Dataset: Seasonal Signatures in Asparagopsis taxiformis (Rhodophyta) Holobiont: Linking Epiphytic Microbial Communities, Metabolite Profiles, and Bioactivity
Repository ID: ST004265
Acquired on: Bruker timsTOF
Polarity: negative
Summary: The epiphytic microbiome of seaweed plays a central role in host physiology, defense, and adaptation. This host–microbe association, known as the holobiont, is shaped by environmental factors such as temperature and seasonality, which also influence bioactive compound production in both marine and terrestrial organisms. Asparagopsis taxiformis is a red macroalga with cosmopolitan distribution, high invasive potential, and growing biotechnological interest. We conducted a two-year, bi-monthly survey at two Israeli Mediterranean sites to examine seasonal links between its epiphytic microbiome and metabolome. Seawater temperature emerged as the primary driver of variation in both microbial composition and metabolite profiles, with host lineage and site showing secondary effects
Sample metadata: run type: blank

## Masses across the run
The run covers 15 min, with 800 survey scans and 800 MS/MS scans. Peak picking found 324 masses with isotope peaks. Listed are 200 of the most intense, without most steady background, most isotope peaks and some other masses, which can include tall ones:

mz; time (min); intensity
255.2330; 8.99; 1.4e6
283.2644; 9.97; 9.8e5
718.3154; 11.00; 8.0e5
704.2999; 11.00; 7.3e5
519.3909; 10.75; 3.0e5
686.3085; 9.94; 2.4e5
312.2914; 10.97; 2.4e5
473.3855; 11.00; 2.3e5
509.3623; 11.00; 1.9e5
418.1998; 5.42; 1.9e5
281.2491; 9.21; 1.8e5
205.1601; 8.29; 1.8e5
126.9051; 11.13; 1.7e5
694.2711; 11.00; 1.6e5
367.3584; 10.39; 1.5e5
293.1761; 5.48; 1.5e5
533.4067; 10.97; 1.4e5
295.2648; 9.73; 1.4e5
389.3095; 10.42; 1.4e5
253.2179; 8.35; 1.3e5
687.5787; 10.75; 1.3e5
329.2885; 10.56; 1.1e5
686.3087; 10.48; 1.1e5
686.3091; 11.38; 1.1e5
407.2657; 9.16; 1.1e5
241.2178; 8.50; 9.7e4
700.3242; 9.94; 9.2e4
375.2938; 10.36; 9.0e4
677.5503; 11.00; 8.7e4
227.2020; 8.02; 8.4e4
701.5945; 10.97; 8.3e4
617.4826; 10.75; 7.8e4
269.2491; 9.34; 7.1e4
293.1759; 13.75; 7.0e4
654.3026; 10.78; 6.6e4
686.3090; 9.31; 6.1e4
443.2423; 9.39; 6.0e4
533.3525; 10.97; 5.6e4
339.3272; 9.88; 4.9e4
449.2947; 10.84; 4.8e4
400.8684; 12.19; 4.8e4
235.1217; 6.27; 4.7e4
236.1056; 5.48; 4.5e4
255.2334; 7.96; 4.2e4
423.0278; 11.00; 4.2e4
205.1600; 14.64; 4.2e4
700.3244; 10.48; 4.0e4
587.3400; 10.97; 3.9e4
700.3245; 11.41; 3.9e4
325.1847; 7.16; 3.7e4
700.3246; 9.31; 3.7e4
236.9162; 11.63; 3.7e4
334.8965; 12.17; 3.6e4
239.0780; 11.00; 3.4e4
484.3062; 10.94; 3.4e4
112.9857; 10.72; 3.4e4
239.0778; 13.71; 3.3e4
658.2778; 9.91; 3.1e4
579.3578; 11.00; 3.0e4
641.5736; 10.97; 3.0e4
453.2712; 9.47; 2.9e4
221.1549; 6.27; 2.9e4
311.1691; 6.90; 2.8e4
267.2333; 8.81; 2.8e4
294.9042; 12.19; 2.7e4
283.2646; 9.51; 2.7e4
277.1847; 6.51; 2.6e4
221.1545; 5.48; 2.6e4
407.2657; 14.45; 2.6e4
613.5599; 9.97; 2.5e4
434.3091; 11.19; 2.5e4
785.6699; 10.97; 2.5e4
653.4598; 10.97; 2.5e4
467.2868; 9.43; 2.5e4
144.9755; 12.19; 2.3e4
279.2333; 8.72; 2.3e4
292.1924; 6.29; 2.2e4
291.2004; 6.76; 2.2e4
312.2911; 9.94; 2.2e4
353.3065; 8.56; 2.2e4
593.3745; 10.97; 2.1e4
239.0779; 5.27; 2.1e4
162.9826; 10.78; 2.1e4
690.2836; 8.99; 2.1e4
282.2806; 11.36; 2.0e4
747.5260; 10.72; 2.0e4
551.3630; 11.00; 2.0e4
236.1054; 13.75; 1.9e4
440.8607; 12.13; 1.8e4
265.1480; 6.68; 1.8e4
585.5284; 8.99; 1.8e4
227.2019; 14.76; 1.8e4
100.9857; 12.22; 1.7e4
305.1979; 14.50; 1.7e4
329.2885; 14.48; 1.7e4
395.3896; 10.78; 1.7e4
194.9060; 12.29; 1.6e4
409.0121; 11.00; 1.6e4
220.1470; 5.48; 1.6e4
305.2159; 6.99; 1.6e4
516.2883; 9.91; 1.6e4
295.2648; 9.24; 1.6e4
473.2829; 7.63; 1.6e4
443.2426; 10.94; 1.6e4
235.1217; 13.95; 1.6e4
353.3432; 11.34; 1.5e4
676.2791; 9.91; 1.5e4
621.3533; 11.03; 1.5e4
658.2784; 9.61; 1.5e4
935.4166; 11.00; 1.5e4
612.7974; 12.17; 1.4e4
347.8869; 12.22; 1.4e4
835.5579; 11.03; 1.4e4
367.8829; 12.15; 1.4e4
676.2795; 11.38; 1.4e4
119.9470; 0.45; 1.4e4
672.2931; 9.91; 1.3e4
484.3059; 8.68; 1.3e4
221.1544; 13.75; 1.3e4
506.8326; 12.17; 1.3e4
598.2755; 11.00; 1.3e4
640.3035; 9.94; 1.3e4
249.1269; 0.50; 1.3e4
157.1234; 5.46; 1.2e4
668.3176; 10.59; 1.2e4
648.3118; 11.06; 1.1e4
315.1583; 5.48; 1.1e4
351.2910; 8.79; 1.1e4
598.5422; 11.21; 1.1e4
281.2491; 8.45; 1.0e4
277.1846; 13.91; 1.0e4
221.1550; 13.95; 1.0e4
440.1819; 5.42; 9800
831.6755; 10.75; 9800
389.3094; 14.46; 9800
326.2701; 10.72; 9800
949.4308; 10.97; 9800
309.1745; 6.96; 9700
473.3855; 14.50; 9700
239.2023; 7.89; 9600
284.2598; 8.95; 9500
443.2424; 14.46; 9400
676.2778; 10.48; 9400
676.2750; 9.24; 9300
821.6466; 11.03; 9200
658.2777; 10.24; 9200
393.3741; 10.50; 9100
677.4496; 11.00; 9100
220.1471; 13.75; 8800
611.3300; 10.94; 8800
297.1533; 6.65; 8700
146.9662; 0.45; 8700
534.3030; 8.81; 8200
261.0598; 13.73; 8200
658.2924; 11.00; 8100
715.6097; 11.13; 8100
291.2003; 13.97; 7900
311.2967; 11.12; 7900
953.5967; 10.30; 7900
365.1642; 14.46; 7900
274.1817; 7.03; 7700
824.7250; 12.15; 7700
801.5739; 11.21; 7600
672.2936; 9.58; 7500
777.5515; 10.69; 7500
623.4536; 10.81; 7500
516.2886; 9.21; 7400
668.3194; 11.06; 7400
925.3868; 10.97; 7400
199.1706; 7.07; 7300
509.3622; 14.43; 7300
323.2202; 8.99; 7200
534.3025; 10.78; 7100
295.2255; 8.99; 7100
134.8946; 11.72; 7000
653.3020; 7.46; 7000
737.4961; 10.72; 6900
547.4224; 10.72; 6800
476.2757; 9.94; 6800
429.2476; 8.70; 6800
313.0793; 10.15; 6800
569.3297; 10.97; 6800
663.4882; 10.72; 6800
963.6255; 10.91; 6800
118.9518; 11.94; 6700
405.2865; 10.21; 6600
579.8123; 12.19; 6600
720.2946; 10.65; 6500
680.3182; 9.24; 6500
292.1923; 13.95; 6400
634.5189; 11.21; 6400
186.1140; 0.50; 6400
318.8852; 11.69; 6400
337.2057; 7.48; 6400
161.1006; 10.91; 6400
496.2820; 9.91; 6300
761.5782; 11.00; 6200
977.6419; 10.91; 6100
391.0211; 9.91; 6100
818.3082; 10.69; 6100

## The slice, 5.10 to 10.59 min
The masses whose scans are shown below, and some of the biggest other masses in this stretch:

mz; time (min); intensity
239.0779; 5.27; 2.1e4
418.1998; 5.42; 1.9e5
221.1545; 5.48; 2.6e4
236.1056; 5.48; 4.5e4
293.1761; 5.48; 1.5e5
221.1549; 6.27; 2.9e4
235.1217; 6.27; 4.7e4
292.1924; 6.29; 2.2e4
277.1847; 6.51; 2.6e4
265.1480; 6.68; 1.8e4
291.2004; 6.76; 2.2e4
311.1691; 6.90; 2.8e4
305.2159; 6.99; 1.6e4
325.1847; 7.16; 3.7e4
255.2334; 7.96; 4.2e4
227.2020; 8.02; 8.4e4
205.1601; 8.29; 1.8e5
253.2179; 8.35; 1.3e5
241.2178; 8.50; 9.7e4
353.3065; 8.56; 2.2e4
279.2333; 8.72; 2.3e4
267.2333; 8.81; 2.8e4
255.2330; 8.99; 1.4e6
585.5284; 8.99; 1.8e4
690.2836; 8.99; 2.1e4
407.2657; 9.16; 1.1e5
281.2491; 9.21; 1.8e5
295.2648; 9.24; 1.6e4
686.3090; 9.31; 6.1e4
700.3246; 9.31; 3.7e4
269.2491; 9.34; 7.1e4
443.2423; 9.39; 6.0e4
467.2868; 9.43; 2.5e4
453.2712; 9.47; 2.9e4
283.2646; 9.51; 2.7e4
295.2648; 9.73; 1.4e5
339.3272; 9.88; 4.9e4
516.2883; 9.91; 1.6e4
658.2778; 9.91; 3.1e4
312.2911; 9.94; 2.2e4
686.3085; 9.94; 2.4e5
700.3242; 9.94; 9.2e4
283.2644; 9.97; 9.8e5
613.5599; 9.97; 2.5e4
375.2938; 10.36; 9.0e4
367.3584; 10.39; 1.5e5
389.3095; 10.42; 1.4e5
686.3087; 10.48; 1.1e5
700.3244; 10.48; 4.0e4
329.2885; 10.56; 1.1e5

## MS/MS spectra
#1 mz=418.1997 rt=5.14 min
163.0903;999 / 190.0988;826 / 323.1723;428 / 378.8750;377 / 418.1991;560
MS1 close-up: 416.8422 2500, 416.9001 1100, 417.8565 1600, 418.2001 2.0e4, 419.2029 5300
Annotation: Best ion formula, uncertain: C22H24N7O2-. A better scan would help confirm this.

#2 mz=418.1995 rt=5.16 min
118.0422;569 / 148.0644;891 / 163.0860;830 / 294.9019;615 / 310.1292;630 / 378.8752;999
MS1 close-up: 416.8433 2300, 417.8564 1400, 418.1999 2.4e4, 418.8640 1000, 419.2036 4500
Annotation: Best ion formula, uncertain: C22H24N7O2-. A better scan would help confirm this. (p = 0.84).
Assigned peaks:
163.0860 C7H9N5-•
148.0644 C8H8N2O-•
118.0422 C8H6O-•

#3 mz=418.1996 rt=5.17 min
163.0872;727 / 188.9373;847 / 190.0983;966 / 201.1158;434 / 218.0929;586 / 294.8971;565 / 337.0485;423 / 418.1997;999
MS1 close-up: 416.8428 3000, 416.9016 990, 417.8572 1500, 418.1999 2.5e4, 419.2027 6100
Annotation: Best ion formula, uncertain: C22H24N7O2-. (p = 0.66).
Assigned peaks:
418.1997 C22H24N7O2- (precursor)
218.0929 C11H12N3O2-
201.1158 C13H15NO-•
190.0983 C10H12N3O-
163.0872 C9H11N2O-

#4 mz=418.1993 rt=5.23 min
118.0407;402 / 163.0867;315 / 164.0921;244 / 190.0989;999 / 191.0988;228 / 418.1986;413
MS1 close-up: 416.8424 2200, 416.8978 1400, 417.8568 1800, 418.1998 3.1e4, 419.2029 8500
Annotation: Best ion formula, uncertain: C22H24N7O2-. A better scan would help confirm this. (p = 0.84).
Assigned peaks:
418.1986 C22H24N7O2- (precursor)
190.0989 C10H12N3O-
163.0867 C7H9N5-•
118.0407 C6H4N3-

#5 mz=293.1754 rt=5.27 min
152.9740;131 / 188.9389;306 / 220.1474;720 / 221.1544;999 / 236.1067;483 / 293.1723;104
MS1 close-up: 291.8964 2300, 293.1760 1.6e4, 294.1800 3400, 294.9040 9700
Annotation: [M-H]- of C17H26O4; a weak lead is CC(C)(C)C1=CC(O)(CCC(=O)O)C=C(C(C)(C)C)C1=O or something close to it. (p = 0.51).
Candidates for C17H26O4 [M-H]-, with the chance of each:
0.43 CC(C)(C)C1=CC(O)(CCC(=O)O)C=C(C(C)(C)C)C1=O
0.10 2-(3,5-ditert-butyl-4-hydroxyphenoxy)propanoic acid, CC(Oc1cc(C(C)(C)C)c(O)c(C(C)(C)C)c1)C(=O)O
0.47 none of these
Assigned peaks:
221.1544 C14H21O2- loss of C3H4O2
220.1474 C14H20O2-•

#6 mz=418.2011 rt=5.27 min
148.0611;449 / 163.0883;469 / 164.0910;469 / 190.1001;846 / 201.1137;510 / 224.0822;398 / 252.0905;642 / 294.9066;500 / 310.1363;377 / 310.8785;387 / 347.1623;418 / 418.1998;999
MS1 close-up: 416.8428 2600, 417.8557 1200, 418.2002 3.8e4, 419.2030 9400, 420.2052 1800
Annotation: Best ion formula, uncertain: C22H24N7O2-. A better scan would help confirm this. (p = 0.84).
Assigned peaks:
418.1998 C22H24N7O2- (precursor)
347.1623 C19H19N6O- loss of C3H5NO
252.0905 C15H12N2O2-•
224.0822 C13H10N3O- loss of C9H14N4O
201.1137 C11H13N4-
190.1001 C12H14O2-•
163.0883 C9H11N2O-

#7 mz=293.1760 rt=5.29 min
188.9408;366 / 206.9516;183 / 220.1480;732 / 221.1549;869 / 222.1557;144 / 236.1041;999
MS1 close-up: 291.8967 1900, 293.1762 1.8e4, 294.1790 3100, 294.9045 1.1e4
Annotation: Composition C17H25O4-; not identified further. A better scan would help confirm this.

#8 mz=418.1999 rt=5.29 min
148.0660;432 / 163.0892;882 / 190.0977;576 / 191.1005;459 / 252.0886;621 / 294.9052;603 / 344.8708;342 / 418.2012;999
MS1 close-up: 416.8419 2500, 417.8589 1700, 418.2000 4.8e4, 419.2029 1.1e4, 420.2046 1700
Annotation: Best ion formula, uncertain: C22H24N7O2-. A better scan would help confirm this.

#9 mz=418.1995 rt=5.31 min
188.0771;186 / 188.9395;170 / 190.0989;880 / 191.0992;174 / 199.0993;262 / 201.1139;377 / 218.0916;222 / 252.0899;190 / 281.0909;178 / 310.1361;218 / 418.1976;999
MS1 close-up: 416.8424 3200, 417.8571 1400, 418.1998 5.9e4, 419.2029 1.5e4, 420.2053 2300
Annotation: C22H24N7O2-; most likely C22H25N7O2 as [M-H]-. No structure assigned. A better scan would help confirm this. (p = 0.71).
Assigned peaks:
418.1976 C22H24N7O2- (precursor)
281.0909 C14H11N5O2-•
252.0899 C13H10N5O- loss of C9H14N2O
218.0916 C9H10N6O-•
201.1139 C11H13N4-
199.0993 C11H11N4-
190.0989 C10H12N3O-

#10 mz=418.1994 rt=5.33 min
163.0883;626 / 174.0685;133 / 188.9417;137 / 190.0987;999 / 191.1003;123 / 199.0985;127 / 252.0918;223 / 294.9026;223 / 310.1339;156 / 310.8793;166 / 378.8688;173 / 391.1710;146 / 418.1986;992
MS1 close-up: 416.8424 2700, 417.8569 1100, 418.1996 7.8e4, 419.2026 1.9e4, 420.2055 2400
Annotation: C22H24N7O2-; most likely C22H25N7O2 as [M-H]-. No structure assigned. (p = 0.73).
Assigned peaks:
418.1986 C22H24N7O2- (precursor)
199.0985 C11H11N4-
190.0987 C10H12N3O-
174.0685 C11H10O2-•
163.0883 C9H11N2O-

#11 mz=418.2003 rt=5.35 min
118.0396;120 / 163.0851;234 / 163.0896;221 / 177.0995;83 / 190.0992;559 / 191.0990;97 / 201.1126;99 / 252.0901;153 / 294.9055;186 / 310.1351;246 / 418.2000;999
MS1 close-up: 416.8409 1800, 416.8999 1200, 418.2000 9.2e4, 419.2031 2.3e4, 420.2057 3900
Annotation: Best ion formula, uncertain: C22H24N7O2-. A better scan would help confirm this.

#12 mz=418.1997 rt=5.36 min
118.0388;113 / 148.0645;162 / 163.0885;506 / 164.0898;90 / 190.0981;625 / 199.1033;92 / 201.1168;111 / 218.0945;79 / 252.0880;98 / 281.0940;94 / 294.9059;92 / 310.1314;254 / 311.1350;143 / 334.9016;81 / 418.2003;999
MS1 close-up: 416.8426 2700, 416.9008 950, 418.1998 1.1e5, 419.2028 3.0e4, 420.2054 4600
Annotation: C22H24N7O2-; most likely C22H25N7O2 as [M-H]-. No structure assigned. (p = 0.73).
Assigned peaks:
418.2003 C22H24N7O2- (precursor)
310.1314 C16H16N5O2- loss of C6H8N2
218.0945 C11H12N3O2-
201.1168 C13H15NO-•
190.0981 C10H12N3O-
163.0885 C9H11N2O-
148.0645 C8H8N2O-•

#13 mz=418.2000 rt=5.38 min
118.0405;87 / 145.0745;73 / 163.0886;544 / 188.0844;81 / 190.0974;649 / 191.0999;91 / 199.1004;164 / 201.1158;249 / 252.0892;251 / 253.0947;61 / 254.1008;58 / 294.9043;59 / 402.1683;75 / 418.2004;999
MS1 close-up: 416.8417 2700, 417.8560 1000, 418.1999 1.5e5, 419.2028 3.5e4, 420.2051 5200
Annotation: C22H24N7O2-; most likely C22H25N7O2 as [M-H]-. No structure assigned. (p = 0.73).
Assigned peaks:
418.2004 C22H24N7O2- (precursor)
402.1683 C21H20N7O2- loss of CH4
252.0892 C13H10N5O- loss of C9H14N2O
201.1158 C13H15NO-•
199.1004 C13H13NO-•
190.0974 C8H10N6-•
188.0844 C12H12O2-•
163.0886 C9H11N2O-
118.0405 C6H4N3-

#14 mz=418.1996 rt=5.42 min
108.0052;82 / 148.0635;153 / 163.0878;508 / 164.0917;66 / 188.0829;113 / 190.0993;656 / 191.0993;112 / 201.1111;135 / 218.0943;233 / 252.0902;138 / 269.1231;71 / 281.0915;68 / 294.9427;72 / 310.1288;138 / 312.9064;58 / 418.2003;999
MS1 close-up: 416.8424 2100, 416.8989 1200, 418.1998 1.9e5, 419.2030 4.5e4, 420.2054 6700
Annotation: C22H24N7O2-; most likely C22H25N7O2 as [M-H]-. No structure assigned. (p = 0.73).
Assigned peaks:
418.2003 C22H24N7O2- (precursor)
281.0915 C14H11N5O2-•
218.0943 C11H12N3O2-
201.1111 C6H13N6O2-
190.0993 C10H12N3O-
188.0829 C10H10N3O-
163.0878 C9H11N2O-
148.0635 C6H6N5-

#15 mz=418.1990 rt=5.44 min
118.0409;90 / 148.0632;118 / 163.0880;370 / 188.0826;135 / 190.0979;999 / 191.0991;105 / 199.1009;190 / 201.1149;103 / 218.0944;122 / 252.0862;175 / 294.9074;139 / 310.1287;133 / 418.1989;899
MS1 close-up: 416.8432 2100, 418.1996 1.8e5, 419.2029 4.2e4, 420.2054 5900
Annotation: C22H24N7O2-; most likely C22H25N7O2 as [M-H]-. No structure assigned. (p = 0.75).
Assigned peaks:
418.1989 C22H24N7O2- (precursor)
218.0944 C11H12N3O2-
201.1149 C11H13N4-
199.1009 C13H13NO-•
190.0979 C10H12N3O-
188.0826 C10H10N3O-
163.0880 C9H11N2O-
148.0632 C6H6N5-
118.0409 C6H4N3-

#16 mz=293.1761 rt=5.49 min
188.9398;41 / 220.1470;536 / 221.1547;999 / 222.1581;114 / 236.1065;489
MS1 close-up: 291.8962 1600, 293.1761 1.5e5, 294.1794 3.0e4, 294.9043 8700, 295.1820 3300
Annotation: [M-H]- of C17H26O4; a weak lead is CC(C)(C)C1=CC(O)(CCC(=O)O)C=C(C(C)(C)C)C1=O or something close to it. (p = 0.51). Class: Prenol lipids.
Candidates for C17H26O4 [M-H]-, with the chance of each:
0.44 CC(C)(C)C1=CC(O)(CCC(=O)O)C=C(C(C)(C)C)C1=O
0.10 2-(3,5-ditert-butyl-4-hydroxyphenoxy)propanoic acid, CC(Oc1cc(C(C)(C)C)c(O)c(C(C)(C)C)c1)C(=O)O
0.46 none of these
Assigned peaks:
236.1065 C13H16O4-•
221.1547 C14H21O2- loss of C3H4O2
220.1470 C14H20O2-•

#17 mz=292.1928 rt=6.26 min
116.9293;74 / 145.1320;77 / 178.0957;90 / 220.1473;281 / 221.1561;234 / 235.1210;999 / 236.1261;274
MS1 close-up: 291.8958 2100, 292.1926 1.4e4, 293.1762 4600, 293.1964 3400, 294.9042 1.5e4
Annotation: Tentative formulas, best first: C17H26NO3- 0.69. If right, neutral C17H27NO3, [M-H]-.

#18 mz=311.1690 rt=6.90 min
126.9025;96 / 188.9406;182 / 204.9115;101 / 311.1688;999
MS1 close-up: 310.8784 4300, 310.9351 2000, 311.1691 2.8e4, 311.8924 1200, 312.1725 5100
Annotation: Best ion formula, uncertain: C17H27O3S-. A better scan would help confirm this.

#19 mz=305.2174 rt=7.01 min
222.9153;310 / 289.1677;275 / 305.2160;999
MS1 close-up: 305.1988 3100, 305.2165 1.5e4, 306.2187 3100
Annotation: Best ion formula, uncertain: C16H33O3S-. This ion alone may not settle the call.

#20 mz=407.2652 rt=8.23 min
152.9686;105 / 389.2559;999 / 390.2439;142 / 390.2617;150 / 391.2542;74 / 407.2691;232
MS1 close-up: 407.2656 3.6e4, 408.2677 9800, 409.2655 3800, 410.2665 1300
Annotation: Best ion formula, uncertain: C20H39O8-. A better scan would help confirm this. (p = 0.80).
Assigned peaks:
407.2691 C20H39O8- (precursor)
389.2559 C20H37O7- loss of H2O

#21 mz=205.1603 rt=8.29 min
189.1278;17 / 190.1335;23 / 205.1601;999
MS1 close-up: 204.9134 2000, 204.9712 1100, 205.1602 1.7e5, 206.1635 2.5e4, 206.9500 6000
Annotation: Composition C14H21O-; not identified further. A better scan would help confirm this.

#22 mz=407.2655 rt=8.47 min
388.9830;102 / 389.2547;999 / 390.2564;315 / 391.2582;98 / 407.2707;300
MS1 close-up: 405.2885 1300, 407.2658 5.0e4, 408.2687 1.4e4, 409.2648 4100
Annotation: Best ion formula, uncertain: C20H39O8-. A better scan would help confirm this. (p = 0.80).
Assigned peaks:
389.2547 C20H37O7- loss of H2O

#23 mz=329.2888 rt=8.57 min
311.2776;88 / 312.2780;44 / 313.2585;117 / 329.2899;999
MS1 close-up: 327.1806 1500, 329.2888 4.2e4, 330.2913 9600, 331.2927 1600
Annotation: Best ion formula, uncertain: C20H41OS-. A better scan would help confirm this. (p = 0.78).
Assigned peaks:
329.2899 C20H41OS- (precursor)
313.2585 C19H37OS- loss of CH4
311.2776 C20H39S- loss of H2O

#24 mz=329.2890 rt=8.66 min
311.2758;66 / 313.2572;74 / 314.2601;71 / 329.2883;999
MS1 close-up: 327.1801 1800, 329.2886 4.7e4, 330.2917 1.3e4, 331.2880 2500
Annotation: Best ion formula, uncertain: C20H41OS-. A better scan would help confirm this.

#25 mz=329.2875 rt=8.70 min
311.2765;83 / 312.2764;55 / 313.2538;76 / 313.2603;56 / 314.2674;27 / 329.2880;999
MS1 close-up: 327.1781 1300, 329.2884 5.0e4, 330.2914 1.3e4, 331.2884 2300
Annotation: Best ion formula, uncertain: C20H41OS-. A better scan would help confirm this.

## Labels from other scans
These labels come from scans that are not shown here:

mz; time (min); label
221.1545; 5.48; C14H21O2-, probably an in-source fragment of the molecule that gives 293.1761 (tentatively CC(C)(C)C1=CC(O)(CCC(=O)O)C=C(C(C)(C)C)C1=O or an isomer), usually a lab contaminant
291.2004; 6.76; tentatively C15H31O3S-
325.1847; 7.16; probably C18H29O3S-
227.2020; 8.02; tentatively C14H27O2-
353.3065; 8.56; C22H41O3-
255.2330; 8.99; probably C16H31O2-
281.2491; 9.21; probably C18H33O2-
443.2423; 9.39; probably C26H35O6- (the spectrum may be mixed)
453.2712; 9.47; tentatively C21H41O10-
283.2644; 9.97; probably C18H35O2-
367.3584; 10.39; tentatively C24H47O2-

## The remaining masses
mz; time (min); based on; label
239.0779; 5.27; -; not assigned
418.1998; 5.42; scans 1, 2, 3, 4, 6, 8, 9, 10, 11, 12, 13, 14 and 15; probably C22H25N7O2 [M-H]-
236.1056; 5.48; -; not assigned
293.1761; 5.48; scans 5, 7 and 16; tentatively CC(C)(C)C1=CC(O)(CCC(=O)O)C=C(C(C)(C)C)C1=O or an isomer, C17H26O4 [M-H]-, usually a lab contaminant
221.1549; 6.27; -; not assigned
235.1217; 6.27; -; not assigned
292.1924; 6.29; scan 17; not assigned
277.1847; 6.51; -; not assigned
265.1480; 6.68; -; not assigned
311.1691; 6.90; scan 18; tentatively C17H27O3S-
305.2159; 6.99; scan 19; tentatively C16H33O3S-
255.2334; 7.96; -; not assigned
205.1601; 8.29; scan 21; probably C14H21O-
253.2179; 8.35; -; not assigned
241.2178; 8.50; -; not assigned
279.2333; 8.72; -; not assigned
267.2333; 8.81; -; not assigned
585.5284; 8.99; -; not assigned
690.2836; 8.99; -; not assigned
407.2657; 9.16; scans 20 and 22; tentatively C20H39O8-
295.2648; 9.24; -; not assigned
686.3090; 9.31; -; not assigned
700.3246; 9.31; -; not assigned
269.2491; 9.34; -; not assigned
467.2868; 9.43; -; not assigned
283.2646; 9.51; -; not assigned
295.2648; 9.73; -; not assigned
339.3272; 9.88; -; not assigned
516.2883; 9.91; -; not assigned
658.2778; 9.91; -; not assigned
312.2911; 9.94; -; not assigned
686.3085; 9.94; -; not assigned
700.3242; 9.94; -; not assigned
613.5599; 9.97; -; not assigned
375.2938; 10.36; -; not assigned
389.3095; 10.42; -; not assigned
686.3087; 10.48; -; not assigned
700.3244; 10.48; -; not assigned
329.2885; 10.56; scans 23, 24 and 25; tentatively C20H41OS-

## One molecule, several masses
- At 5.48 min, 2 masses probably come from one molecule, tentatively CC(C)(C)C1=CC(O)(CCC(=O)O)C=C(C(C)(C)C)C1=O or an isomer (C17H26O4), usually a lab contaminant: 293.1761 [M-H]- and 221.1545 fragment.